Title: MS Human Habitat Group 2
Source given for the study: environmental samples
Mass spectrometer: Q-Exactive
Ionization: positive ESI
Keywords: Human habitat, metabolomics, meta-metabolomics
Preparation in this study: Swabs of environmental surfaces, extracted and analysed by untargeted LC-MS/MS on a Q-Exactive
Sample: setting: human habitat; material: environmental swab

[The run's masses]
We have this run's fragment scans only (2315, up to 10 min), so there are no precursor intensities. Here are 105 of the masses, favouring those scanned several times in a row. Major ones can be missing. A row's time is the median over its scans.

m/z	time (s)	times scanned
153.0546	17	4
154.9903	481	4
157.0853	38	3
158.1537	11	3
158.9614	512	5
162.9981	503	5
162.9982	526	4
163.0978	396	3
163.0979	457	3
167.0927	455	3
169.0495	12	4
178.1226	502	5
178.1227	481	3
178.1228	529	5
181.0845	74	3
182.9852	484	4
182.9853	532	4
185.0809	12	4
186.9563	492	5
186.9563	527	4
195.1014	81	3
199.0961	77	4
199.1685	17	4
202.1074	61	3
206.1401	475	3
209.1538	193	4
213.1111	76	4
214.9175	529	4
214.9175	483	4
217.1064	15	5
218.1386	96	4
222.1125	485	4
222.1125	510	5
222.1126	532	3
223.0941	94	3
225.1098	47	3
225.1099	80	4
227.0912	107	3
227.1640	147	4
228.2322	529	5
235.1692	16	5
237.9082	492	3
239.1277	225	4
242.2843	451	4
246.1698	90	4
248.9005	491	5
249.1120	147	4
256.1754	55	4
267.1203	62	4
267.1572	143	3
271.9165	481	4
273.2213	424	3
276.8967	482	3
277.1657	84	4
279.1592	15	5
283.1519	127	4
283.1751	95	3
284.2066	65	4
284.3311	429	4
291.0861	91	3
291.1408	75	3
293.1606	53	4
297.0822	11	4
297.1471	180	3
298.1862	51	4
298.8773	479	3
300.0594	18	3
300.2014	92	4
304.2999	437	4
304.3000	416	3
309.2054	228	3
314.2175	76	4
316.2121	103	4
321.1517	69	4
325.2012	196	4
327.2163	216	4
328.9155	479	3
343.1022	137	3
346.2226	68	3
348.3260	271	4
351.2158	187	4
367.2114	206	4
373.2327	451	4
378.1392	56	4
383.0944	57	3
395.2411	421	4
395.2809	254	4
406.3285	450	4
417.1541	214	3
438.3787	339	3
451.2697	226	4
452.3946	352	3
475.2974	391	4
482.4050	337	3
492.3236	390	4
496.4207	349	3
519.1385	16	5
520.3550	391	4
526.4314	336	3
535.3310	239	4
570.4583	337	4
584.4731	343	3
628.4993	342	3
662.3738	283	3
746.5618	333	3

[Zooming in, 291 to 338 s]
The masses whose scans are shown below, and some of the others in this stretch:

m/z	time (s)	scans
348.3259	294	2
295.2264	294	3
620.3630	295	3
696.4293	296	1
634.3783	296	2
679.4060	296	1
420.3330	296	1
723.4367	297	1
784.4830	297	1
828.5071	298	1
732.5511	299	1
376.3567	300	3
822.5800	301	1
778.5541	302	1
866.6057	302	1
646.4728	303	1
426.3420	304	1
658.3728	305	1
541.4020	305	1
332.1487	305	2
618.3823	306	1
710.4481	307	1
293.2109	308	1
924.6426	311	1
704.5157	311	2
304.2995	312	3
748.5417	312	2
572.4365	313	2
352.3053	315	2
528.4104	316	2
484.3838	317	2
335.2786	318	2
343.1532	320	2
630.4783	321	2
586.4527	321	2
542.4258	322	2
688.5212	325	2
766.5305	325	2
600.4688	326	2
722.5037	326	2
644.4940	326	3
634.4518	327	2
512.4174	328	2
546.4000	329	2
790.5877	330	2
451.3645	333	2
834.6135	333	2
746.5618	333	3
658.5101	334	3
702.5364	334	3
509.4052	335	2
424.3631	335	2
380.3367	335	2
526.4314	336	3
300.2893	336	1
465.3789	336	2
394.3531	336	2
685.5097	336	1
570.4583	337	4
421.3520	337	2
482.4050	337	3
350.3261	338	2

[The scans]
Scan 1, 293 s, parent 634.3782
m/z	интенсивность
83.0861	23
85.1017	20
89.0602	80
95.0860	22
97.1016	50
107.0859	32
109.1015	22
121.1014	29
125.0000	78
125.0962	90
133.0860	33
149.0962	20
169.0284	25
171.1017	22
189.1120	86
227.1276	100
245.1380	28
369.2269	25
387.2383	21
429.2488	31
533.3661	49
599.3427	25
Ion formula probably C31H56NO12+. (p = 0.61).
Fragment ions:
- 599.3427 C31H51O11+ (H2O + NH3 lost)
- 533.3661 C28H53O9+
- 429.2488 C22H37O8+
- 387.2383 C20H35O7+
- 369.2269 C20H33O6+
- 245.1380 C12H21O5+
- 227.1276 C12H19O4+
- 189.1120 C9H17O4+
- 171.1017 C9H15O3+
- 149.0962 C10H13O+
- 125.0962 C8H13O+
- 121.1014 C9H13+
- 109.1015 C8H13+
- 107.0859 C8H11+
- 97.1016 C7H13+
- 95.0860 C7H11+
- 89.0602 C4H9O2+
- 85.1017 C6H13+
- 83.0861 C6H11+

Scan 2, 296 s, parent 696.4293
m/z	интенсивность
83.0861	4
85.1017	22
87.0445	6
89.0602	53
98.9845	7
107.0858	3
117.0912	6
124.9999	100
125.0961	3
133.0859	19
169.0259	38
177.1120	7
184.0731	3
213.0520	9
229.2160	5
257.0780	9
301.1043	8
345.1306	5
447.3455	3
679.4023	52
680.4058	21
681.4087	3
Precursor loses NH3 to 679.4023. Low-mass fragments fit 117.0912 C6H13O2+, 89.0602 C4H9O2+, 87.0445 C4H7O2+, 85.1017 C6H13+. Commonly read as 89.0602 (polyethylene glycol unit), though other structures fit. Candidate ion formulas, none certain: C35H63NNaO11+ 0.26. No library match.

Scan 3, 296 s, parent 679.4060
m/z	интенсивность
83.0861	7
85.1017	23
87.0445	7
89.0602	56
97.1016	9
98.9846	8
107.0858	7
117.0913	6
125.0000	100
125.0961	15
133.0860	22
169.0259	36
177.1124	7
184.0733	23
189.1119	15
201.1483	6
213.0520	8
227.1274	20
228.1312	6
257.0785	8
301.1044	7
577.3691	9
Low-mass fragments fit 125.0961 C8H13O+, 117.0913 C6H13O2+, 107.0858 C8H11+, 97.1016 C7H13+, 89.0602 C4H9O2+, 87.0445 C4H7O2+, 85.1017 C6H13+, 83.0861 C6H11+. Commonly read as 89.0602 (polyethylene glycol unit), though other structures fit. No formula scored well. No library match.

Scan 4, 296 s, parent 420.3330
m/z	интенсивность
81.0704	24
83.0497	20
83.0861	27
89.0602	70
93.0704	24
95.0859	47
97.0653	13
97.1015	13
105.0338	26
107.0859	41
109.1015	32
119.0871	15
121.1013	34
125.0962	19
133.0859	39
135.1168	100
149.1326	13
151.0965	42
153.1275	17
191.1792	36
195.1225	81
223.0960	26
Likely formula C22H42O6 ([M+NH4]+, ion C22H46NO6+). (p = 0.87).
Fragment ions:
- 195.1225 C8H19O5+
- 191.1792 C14H23+
- 153.1275 C10H17O+
- 151.0965 C6H15O4+
- 149.1326 C11H17+
- 135.1168 C10H15+
- 125.0962 C8H13O+
- 121.1013 C9H13+
- 109.1015 C8H13+
- 107.0859 C8H11+
- 105.0338 C7H5O+
- 97.1015 C7H13+
- 97.0653 C6H9O+
- 95.0859 C7H11+
- 93.0704 C7H9+
- 83.0861 C6H11+
- 83.0497 C5H7O+
- 81.0704 C6H9+

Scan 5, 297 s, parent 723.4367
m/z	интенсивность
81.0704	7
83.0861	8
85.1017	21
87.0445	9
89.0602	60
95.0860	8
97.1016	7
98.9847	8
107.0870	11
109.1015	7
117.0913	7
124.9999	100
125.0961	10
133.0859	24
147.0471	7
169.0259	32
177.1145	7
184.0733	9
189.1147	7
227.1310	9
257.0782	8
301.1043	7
Low-mass fragments fit 125.0961 C8H13O+, 117.0913 C6H13O2+, 109.1015 C8H13+, 97.1016 C7H13+, 95.0860 C7H11+, 89.0602 C4H9O2+, 87.0445 C4H7O2+, 85.1017 C6H13+, 83.0861 C6H11+, 81.0704 C6H9+. Commonly read as 89.0602 (polyethylene glycol unit), though other structures fit. No formula scored well. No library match.

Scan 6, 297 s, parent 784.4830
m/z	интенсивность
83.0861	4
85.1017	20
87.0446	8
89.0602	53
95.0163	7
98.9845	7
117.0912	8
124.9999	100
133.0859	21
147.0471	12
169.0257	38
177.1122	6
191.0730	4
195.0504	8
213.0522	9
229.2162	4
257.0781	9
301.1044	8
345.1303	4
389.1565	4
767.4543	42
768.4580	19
Low-mass fragments fit 117.0912 C6H13O2+, 89.0602 C4H9O2+, 87.0446 C4H7O2+, 85.1017 C6H13+. Commonly read as 89.0602 (polyethylene glycol unit), though other structures fit. No formula scored well. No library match.

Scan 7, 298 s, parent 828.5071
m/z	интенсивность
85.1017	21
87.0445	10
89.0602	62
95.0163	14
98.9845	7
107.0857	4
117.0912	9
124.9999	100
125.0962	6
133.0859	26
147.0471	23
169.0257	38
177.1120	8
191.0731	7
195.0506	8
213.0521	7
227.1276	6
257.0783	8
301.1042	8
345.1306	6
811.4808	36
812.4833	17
Precursor loses NH3 to 811.4808. Low-mass fragments fit 125.0962 C8H13O+, 117.0912 C6H13O2+, 89.0602 C4H9O2+, 87.0445 C4H7O2+, 85.1017 C6H13+. Commonly read as 89.0602 (polyethylene glycol unit), though other structures fit. No formula scored well. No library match.

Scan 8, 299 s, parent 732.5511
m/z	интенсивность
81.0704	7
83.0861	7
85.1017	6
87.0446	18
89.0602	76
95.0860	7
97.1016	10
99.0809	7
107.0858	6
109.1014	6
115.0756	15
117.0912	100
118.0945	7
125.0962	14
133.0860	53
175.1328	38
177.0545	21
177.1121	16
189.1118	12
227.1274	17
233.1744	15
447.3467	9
Tentatively PPG (12), CC(O)COC(C)COC(C)COC(C)COC(C)COC(C)COC(C)COC(C)COC(C)COC(C)COC(C)COC(C)CO (C36H74O13, [M+NH4]+). (p = 0.67). Class: Organooxygen compounds.
Fragment ions:
- 233.1744 C12H25O4+
- 227.1274 C12H19O4+
- 189.1118 C9H17O4+
- 177.1121 C8H17O4+
- 177.0545 C10H9O3+
- 175.1328 C9H19O3+
- 125.0962 C8H13O+
- 117.0912 C6H13O2+
- 115.0756 C6H11O2+
- 109.1014 C8H13+
- 107.0858 C8H11+
- 99.0809 C6H11O+
- 97.1016 C7H13+
- 95.0860 C7H11+
- 89.0602 C4H9O2+
- 87.0446 C4H7O2+
- 85.1017 C6H13+
- 83.0861 C6H11+
- 81.0704 C6H9+
Candidates for C36H74O13 [M+NH4]+, with the chance of each:
- PPG (12), CC(O)COC(C)COC(C)COC(C)COC(C)COC(C)COC(C)COC(C)COC(C)COC(C)COC(C)COC(C)CO 67%
- OCCCOCCCOCCCOCCCOCCCOCCCOCCCOCCCOCCCOCCCOCCCOCCCO 5%
- not listed 28%

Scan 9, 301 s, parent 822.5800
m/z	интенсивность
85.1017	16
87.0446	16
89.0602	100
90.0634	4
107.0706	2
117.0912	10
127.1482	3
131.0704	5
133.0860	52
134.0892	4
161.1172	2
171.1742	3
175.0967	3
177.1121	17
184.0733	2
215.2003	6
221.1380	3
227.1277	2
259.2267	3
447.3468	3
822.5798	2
[M+NH4]+ of C39H80O16; a weak lead is CCCCCCCCCOCCOCCOCCOCCOCCOCCOCCOCCOCCOCCOCCOCCOCCOCCOCCO or something close to it. (p = 0.50). Class: Organooxygen compounds.
Fragment ions:
- 822.5798 C39H84NO16+ precursor
- 215.2003 C13H27O2+
- 177.1121 C8H17O4+
- 131.0704 C6H11O3+
- 117.0912 C6H13O2+
- 89.0602 C4H9O2+
- 87.0446 C4H7O2+
- 85.1017 C6H13+
Candidates for C39H80O16 [M+NH4]+, with the chance of each:
- CCCCCCCCCOCCOCCOCCOCCOCCOCCOCCOCCOCCOCCOCCOCCOCCOCCOCCO 34%
- CCCCCCC(C)COCCOCCOCCOCCOCCOCCOCCOCCOCCOCCOCCOCCOCCOCCOCCO (in silico) 3%
- not listed 63%

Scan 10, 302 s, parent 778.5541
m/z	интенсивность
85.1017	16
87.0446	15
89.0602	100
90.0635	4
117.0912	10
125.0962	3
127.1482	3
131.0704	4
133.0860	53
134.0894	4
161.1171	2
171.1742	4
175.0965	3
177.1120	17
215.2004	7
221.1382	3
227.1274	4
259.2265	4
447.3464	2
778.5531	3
[M+NH4]+ of C37H76O15; a weak lead is CCCCCCCCCOCCOCCOCCOCCOCCOCCOCCOCCOCCOCCOCCOCCOCCOCCO or something close to it. (p = 0.51).
Fragment ions:
- 778.5531 C37H80NO15+ precursor
- 259.2265 C15H31O3+
- 227.1274 C12H19O4+
- 215.2004 C13H27O2+
- 177.1120 C8H17O4+
- 171.1742 C11H23O+
- 131.0704 C6H11O3+
- 117.0912 C6H13O2+
- 89.0602 C4H9O2+
- 87.0446 C4H7O2+
- 85.1017 C6H13+
Candidates for C37H76O15 [M+NH4]+, with the chance of each:
- CCCCCCCCCOCCOCCOCCOCCOCCOCCOCCOCCOCCOCCOCCOCCOCCOCCO 38%
- not listed 62%

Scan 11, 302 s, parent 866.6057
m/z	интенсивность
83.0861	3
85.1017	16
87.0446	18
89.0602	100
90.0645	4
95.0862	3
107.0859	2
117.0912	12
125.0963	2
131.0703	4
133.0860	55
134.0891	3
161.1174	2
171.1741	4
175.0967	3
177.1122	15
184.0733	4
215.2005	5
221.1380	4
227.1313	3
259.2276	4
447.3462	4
[M+NH4]+ of C41H84O17; a weak lead is CCCCCCCCCOCCOCCOCCOCCOCCOCCOCCOCCOCCOCCOCCOCCOCCOCCOCCOCCO or something close to it. (p = 0.51).
Fragment ions:
- 447.3462 C28H47O4+
- 215.2005 C13H27O2+
- 177.1122 C8H17O4+
- 171.1741 C11H23O+
- 131.0703 C6H11O3+
- 117.0912 C6H13O2+
- 89.0602 C4H9O2+
- 87.0446 C4H7O2+
- 85.1017 C6H13+
Candidates for C41H84O17 [M+NH4]+, with the chance of each:
- CCCCCCCCCOCCOCCOCCOCCOCCOCCOCCOCCOCCOCCOCCOCCOCCOCCOCCOCCO 41%
- not listed 59%

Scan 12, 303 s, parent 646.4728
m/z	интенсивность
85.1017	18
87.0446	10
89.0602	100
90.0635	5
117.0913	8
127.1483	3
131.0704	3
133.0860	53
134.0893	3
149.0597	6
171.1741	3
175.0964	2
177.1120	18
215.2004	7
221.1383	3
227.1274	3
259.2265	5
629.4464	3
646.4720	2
[M+NH4]+ of C31H64O12; a weak lead is CCCCCCCCCOCCOCCOCCOCCOCCOCCOCCOCCOCCOCCOCCO or something close to it. (p = 0.51).
Fragment ions:
- 646.4720 C31H68NO12+ precursor
- 259.2265 C15H31O3+
- 215.2004 C13H27O2+
- 177.1120 C8H17O4+
- 149.0597 C9H9O2+
- 117.0913 C6H13O2+
- 89.0602 C4H9O2+
- 87.0446 C4H7O2+
- 85.1017 C6H13+
Candidates for C31H64O12 [M+NH4]+, with the chance of each:
- CCCCCCCCCOCCOCCOCCOCCOCCOCCOCCOCCOCCOCCOCCO 36%
- not listed 64%

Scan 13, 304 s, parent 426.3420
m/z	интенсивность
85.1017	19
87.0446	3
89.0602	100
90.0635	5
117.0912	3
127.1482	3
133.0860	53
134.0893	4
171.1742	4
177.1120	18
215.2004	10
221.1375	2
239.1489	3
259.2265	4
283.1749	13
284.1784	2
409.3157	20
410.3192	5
Tentatively CCCCCCCCCOCCOCCOCCOCCOCCOCCO (C21H44O7, [M+NH4]+). (p = 0.66). Class: Organooxygen compounds.
Fragment ions:
- 409.3157 C21H45O7+ (NH3 lost)
- 283.1749 C12H27O7+
- 215.2004 C13H27O2+
- 177.1120 C8H17O4+
- 171.1742 C11H23O+
- 89.0602 C4H9O2+
- 85.1017 C6H13+
Candidates for C21H44O7 [M+NH4]+, with the chance of each:
- CCCCCCCCCOCCOCCOCCOCCOCCOCCO 66%
- not listed 34%

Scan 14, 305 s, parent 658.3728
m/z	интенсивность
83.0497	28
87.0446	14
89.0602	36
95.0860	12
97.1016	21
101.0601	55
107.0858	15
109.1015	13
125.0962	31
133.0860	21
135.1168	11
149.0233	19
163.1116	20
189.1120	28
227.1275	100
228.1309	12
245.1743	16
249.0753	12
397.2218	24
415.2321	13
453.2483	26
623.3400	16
Low-mass fragments fit 135.1168 C10H15+, 125.0962 C8H13O+, 109.1015 C8H13+, 107.0858 C8H11+, 101.0601 C5H9O2+, 97.1016 C7H13+, 95.0860 C7H11+, 89.0602 C4H9O2+, 87.0446 C4H7O2+, 83.0497 C5H7O+. Commonly read as 89.0602 (polyethylene glycol unit), though other structures fit. No formula scored well. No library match.

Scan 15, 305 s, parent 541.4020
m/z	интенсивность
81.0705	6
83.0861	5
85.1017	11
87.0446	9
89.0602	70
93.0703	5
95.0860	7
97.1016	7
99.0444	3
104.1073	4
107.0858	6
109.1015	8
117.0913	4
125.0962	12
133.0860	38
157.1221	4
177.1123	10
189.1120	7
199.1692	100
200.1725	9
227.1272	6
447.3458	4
Low-mass fragments fit 125.0962 C8H13O+, 109.1015 C8H13+, 107.0858 C8H11+, 97.1016 C7H13+, 95.0860 C7H11+, 89.0602 C4H9O2+, 87.0446 C4H7O2+, 85.1017 C6H13+, 81.0705 C6H9+. Commonly read as 89.0602 (polyethylene glycol unit), though other structures fit. No formula scored well. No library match.

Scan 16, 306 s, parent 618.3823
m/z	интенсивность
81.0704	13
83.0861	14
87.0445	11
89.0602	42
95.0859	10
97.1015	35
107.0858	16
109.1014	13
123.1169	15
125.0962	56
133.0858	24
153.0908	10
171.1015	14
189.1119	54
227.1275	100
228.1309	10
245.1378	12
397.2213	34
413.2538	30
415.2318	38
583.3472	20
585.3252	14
Ion formula probably C31H56NO11+.
Fragment ions:
- 583.3472 C31H51O10+ (H2O + NH3 lost)
- 415.2318 C21H35O8+
- 413.2538 C22H37O7+
- 397.2213 C21H33O7+
- 245.1378 C12H21O5+
- 227.1275 C12H19O4+
- 189.1119 C9H17O4+
- 171.1015 C9H15O3+
- 153.0908 C9H13O2+
- 125.0962 C8H13O+
- 123.1169 C9H15+
- 109.1014 C8H13+
- 107.0858 C8H11+
- 97.1015 C7H13+
- 95.0859 C7H11+
- 89.0602 C4H9O2+
- 87.0445 C4H7O2+
- 83.0861 C6H11+
- 81.0704 C6H9+

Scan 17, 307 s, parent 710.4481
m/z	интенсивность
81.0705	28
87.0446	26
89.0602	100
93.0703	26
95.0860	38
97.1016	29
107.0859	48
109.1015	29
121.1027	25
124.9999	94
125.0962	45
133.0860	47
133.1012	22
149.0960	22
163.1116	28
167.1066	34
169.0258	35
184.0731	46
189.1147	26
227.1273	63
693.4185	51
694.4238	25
Low-mass fragments fit 125.0962 C8H13O+, 109.1015 C8H13+, 107.0859 C8H11+, 97.1016 C7H13+, 95.0860 C7H11+, 93.0703 C7H9+, 89.0602 C4H9O2+, 87.0446 C4H7O2+, 81.0705 C6H9+. Commonly read as 89.0602 (polyethylene glycol unit), though other structures fit. No formula scored well. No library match.

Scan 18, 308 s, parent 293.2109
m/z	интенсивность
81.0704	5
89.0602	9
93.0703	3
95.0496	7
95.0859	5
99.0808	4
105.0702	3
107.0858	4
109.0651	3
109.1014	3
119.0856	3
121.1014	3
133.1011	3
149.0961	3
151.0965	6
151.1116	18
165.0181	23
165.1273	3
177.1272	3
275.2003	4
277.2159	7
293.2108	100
Ion formula probably C18H29O3+. (p = 0.82).
Fragment ions:
- 293.2108 C18H29O3+ precursor
- 275.2003 C18H27O2+ (H2O lost)
- 177.1272 C12H17O+
- 165.1273 C11H17O+
- 151.1116 C10H15O+
- 149.0961 C10H13O+
- 121.1014 C9H13+
- 119.0856 C9H11+
- 109.1014 C8H13+
- 109.0651 C7H9O+
- 107.0858 C8H11+
- 105.0702 C8H9+
- 99.0808 C6H11O+
- 95.0859 C7H11+
- 95.0496 C6H7O+
- 93.0703 C7H9+
- 81.0704 C6H9+

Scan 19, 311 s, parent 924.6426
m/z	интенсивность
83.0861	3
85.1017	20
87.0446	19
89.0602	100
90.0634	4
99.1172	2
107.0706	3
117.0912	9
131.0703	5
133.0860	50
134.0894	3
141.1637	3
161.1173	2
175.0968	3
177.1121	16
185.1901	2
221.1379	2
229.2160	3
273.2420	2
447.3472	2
[M+NH4]+ of C44H90O18; a weak lead is CCCCCCCCCCOCCOCCOCCOCCOCCOCCOCCOCCOCCOCCOCCOCCOCCOCCOCCOCCOCCO or something close to it. (p = 0.52).
Fragment ions:
- 177.1121 C8H17O4+
- 131.0703 C6H11O3+
- 117.0912 C6H13O2+
- 89.0602 C4H9O2+
- 87.0446 C4H7O2+
- 85.1017 C6H13+
Candidates for C44H90O18 [M+NH4]+, with the chance of each:
- CCCCCCCCCCOCCOCCOCCOCCOCCOCCOCCOCCOCCOCCOCCOCCOCCOCCOCCOCCOCCO 41%
- not listed 59%

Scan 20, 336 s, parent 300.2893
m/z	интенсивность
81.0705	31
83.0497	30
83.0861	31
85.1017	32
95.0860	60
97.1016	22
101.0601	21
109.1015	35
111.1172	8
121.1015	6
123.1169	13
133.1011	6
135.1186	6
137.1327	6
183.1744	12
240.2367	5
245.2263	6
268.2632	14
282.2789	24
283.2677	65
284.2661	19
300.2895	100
Ion formula C18H38NO2+; adduct and structure open. (p = 1.00). Class: Organonitrogen compounds.
Fragment ions:
- 300.2895 C18H38NO2+ precursor
- 282.2789 C18H36NO+ (H2O lost)
- 268.2632 C17H34NO+ (CH4O lost)
- 183.1744 C12H23O+
- 137.1327 C10H17+
- 123.1169 C9H15+
- 121.1015 C9H13+
- 111.1172 C8H15+
- 109.1015 C8H13+
- 101.0601 C5H9O2+
- 97.1016 C7H13+
- 95.0860 C7H11+
- 85.1017 C6H13+
- 83.0861 C6H11+
- 83.0497 C5H7O+
- 81.0705 C6H9+

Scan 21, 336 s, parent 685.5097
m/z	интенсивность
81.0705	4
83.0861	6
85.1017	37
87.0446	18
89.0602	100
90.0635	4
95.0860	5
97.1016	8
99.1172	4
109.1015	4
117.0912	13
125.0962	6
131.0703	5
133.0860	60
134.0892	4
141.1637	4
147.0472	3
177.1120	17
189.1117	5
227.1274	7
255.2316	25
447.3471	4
Ion formula probably C35H73O12+. A better scan would help confirm this. (p = 0.51).
Fragment ions:
- 255.2316 C16H31O2+
- 227.1274 C12H19O4+
- 189.1117 C9H17O4+
- 177.1120 C8H17O4+
- 131.0703 C6H11O3+
- 125.0962 C8H13O+
- 117.0912 C6H13O2+
- 109.1015 C8H13+
- 99.1172 C7H15+
- 97.1016 C7H13+
- 95.0860 C7H11+
- 89.0602 C4H9O2+
- 87.0446 C4H7O2+
- 85.1017 C6H13+
- 83.0861 C6H11+
- 81.0705 C6H9+
Candidates for C35H72O12 [M+H]+, with the chance of each:
- CCCCCCCCCCCCCOCCOCCOCCOCCOCCOCCOCCOCCOCCOCCOCCO 18%
- CC(C)CCCCCCCCCCOCCOCCOCCOCCOCCOCCOCCOCCOCCOCCOCCO 4%
- not listed 78%

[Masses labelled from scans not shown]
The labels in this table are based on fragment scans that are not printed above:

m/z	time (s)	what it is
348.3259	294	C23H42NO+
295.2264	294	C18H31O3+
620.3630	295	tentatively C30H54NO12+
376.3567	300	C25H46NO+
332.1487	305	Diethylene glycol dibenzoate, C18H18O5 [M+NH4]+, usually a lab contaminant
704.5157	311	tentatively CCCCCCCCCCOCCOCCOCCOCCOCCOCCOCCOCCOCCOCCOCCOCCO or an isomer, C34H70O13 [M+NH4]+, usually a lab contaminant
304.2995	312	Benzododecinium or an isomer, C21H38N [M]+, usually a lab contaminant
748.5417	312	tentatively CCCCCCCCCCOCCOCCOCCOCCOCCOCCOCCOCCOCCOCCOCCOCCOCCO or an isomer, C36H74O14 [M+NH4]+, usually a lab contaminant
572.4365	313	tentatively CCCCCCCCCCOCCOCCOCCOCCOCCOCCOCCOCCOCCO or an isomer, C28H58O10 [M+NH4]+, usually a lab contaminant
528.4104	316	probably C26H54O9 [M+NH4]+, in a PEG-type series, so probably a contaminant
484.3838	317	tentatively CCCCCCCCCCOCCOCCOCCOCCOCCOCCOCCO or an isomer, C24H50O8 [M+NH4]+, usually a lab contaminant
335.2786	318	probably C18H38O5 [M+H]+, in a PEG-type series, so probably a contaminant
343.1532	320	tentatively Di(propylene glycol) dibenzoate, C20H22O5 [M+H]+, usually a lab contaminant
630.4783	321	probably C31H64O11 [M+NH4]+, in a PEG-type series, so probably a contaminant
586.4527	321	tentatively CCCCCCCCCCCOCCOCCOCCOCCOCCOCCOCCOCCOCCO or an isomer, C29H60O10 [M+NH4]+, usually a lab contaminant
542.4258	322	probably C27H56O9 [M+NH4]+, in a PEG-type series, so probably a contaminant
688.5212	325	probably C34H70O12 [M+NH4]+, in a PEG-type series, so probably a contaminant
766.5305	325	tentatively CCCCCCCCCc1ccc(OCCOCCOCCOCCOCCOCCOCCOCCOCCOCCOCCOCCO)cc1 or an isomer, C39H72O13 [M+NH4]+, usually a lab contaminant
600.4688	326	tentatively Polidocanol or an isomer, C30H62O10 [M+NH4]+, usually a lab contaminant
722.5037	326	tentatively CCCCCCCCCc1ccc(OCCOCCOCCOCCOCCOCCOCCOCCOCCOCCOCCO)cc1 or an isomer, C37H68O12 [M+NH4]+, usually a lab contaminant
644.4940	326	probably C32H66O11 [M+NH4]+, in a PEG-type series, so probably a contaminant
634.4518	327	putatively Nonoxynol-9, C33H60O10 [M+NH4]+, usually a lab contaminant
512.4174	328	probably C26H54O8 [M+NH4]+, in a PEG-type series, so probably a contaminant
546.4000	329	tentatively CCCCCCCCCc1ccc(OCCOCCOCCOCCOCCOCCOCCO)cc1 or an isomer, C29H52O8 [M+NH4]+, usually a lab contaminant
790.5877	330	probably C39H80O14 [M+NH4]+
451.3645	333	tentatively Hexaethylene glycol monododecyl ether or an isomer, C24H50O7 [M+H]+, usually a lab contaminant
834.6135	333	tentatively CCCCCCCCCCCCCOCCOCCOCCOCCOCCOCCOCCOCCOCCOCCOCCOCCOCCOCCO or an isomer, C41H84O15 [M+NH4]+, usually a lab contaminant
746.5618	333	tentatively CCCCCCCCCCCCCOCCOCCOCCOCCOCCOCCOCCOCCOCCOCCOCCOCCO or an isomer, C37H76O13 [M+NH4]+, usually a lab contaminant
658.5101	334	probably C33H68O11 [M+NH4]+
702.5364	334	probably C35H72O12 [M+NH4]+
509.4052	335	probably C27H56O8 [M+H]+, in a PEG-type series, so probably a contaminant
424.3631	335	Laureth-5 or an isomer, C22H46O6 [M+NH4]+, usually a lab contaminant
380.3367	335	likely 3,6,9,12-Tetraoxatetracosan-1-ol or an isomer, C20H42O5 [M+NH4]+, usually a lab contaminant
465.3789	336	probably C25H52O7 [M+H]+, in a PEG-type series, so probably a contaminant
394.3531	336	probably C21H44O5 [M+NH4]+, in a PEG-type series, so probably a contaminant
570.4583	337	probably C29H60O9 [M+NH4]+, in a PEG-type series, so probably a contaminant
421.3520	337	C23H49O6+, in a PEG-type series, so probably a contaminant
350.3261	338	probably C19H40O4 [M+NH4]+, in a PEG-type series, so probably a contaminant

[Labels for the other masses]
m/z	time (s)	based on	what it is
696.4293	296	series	probably an ethoxylated polymer, one of a series with steps of C2H4O
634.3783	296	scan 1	tentatively C31H56NO12+
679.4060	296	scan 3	unknown
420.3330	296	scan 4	probably C22H42O6 [M+NH4]+
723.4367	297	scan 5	unknown
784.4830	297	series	probably an ethoxylated polymer, one of a series with steps of C2H4O
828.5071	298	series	probably an ethoxylated polymer, one of a series with steps of C2H4O
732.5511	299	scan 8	tentatively PPG (12), C36H74O13 [M+NH4]+, usually a lab contaminant
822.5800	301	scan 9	tentatively CCCCCCCCCOCCOCCOCCOCCOCCOCCOCCOCCOCCOCCOCCOCCOCCOCCOCCO or an isomer, C39H80O16 [M+NH4]+, usually a lab contaminant
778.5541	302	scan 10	tentatively CCCCCCCCCOCCOCCOCCOCCOCCOCCOCCOCCOCCOCCOCCOCCOCCOCCO or an isomer, C37H76O15 [M+NH4]+, usually a lab contaminant
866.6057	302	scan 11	tentatively CCCCCCCCCOCCOCCOCCOCCOCCOCCOCCOCCOCCOCCOCCOCCOCCOCCOCCOCCO or an isomer, C41H84O17 [M+NH4]+, usually a lab contaminant
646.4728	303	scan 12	tentatively CCCCCCCCCOCCOCCOCCOCCOCCOCCOCCOCCOCCOCCOCCO or an isomer, C31H64O12 [M+NH4]+, usually a lab contaminant
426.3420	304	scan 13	tentatively CCCCCCCCCOCCOCCOCCOCCOCCOCCO, C21H44O7 [M+NH4]+, usually a lab contaminant
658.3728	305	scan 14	unknown
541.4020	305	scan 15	unknown
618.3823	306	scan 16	tentatively C31H56NO11+
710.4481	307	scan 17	unknown
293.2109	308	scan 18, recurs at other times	tentatively C18H29O3+ (perhaps background, or a peak's tail)
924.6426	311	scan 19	tentatively CCCCCCCCCCOCCOCCOCCOCCOCCOCCOCCOCCOCCOCCOCCOCCOCCOCCOCCOCCOCCO or an isomer, C44H90O18 [M+NH4]+, usually a lab contaminant
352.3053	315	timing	probably [M+NH4]+ of the molecule that gives 335.2786 (C18H38O5), in a PEG-type series, so probably a contaminant
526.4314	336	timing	probably [M+NH4]+ of the molecule that gives 509.4052 (C27H56O8), in a PEG-type series, so probably a contaminant
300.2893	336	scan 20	C18H38NO2+
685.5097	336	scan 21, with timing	probably [M+H]+ of the molecule that gives 702.5364 (C35H72O12)
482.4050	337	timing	probably [M+NH4]+ of the molecule that gives 465.3789 (C25H52O7), in a PEG-type series, so probably a contaminant

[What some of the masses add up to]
- At 318 s, 2 masses probably come from one molecule, C18H38O5, in a PEG-type series, so probably a contaminant: 335.2786 [M+H]+ and 352.3053 [M+NH4]+.
- At 334 s, 2 masses probably come from one molecule, C35H72O12: 702.5364 [M+NH4]+ and 685.5097 [M+H]+.
- At 335 s, 2 masses probably come from one molecule, C27H56O8, in a PEG-type series, so probably a contaminant: 509.4052 [M+H]+ and 526.4314 [M+NH4]+.
- At 336 s, 2 masses probably come from one molecule, C25H52O7, in a PEG-type series, so probably a contaminant: 465.3789 [M+H]+ and 482.4050 [M+NH4]+.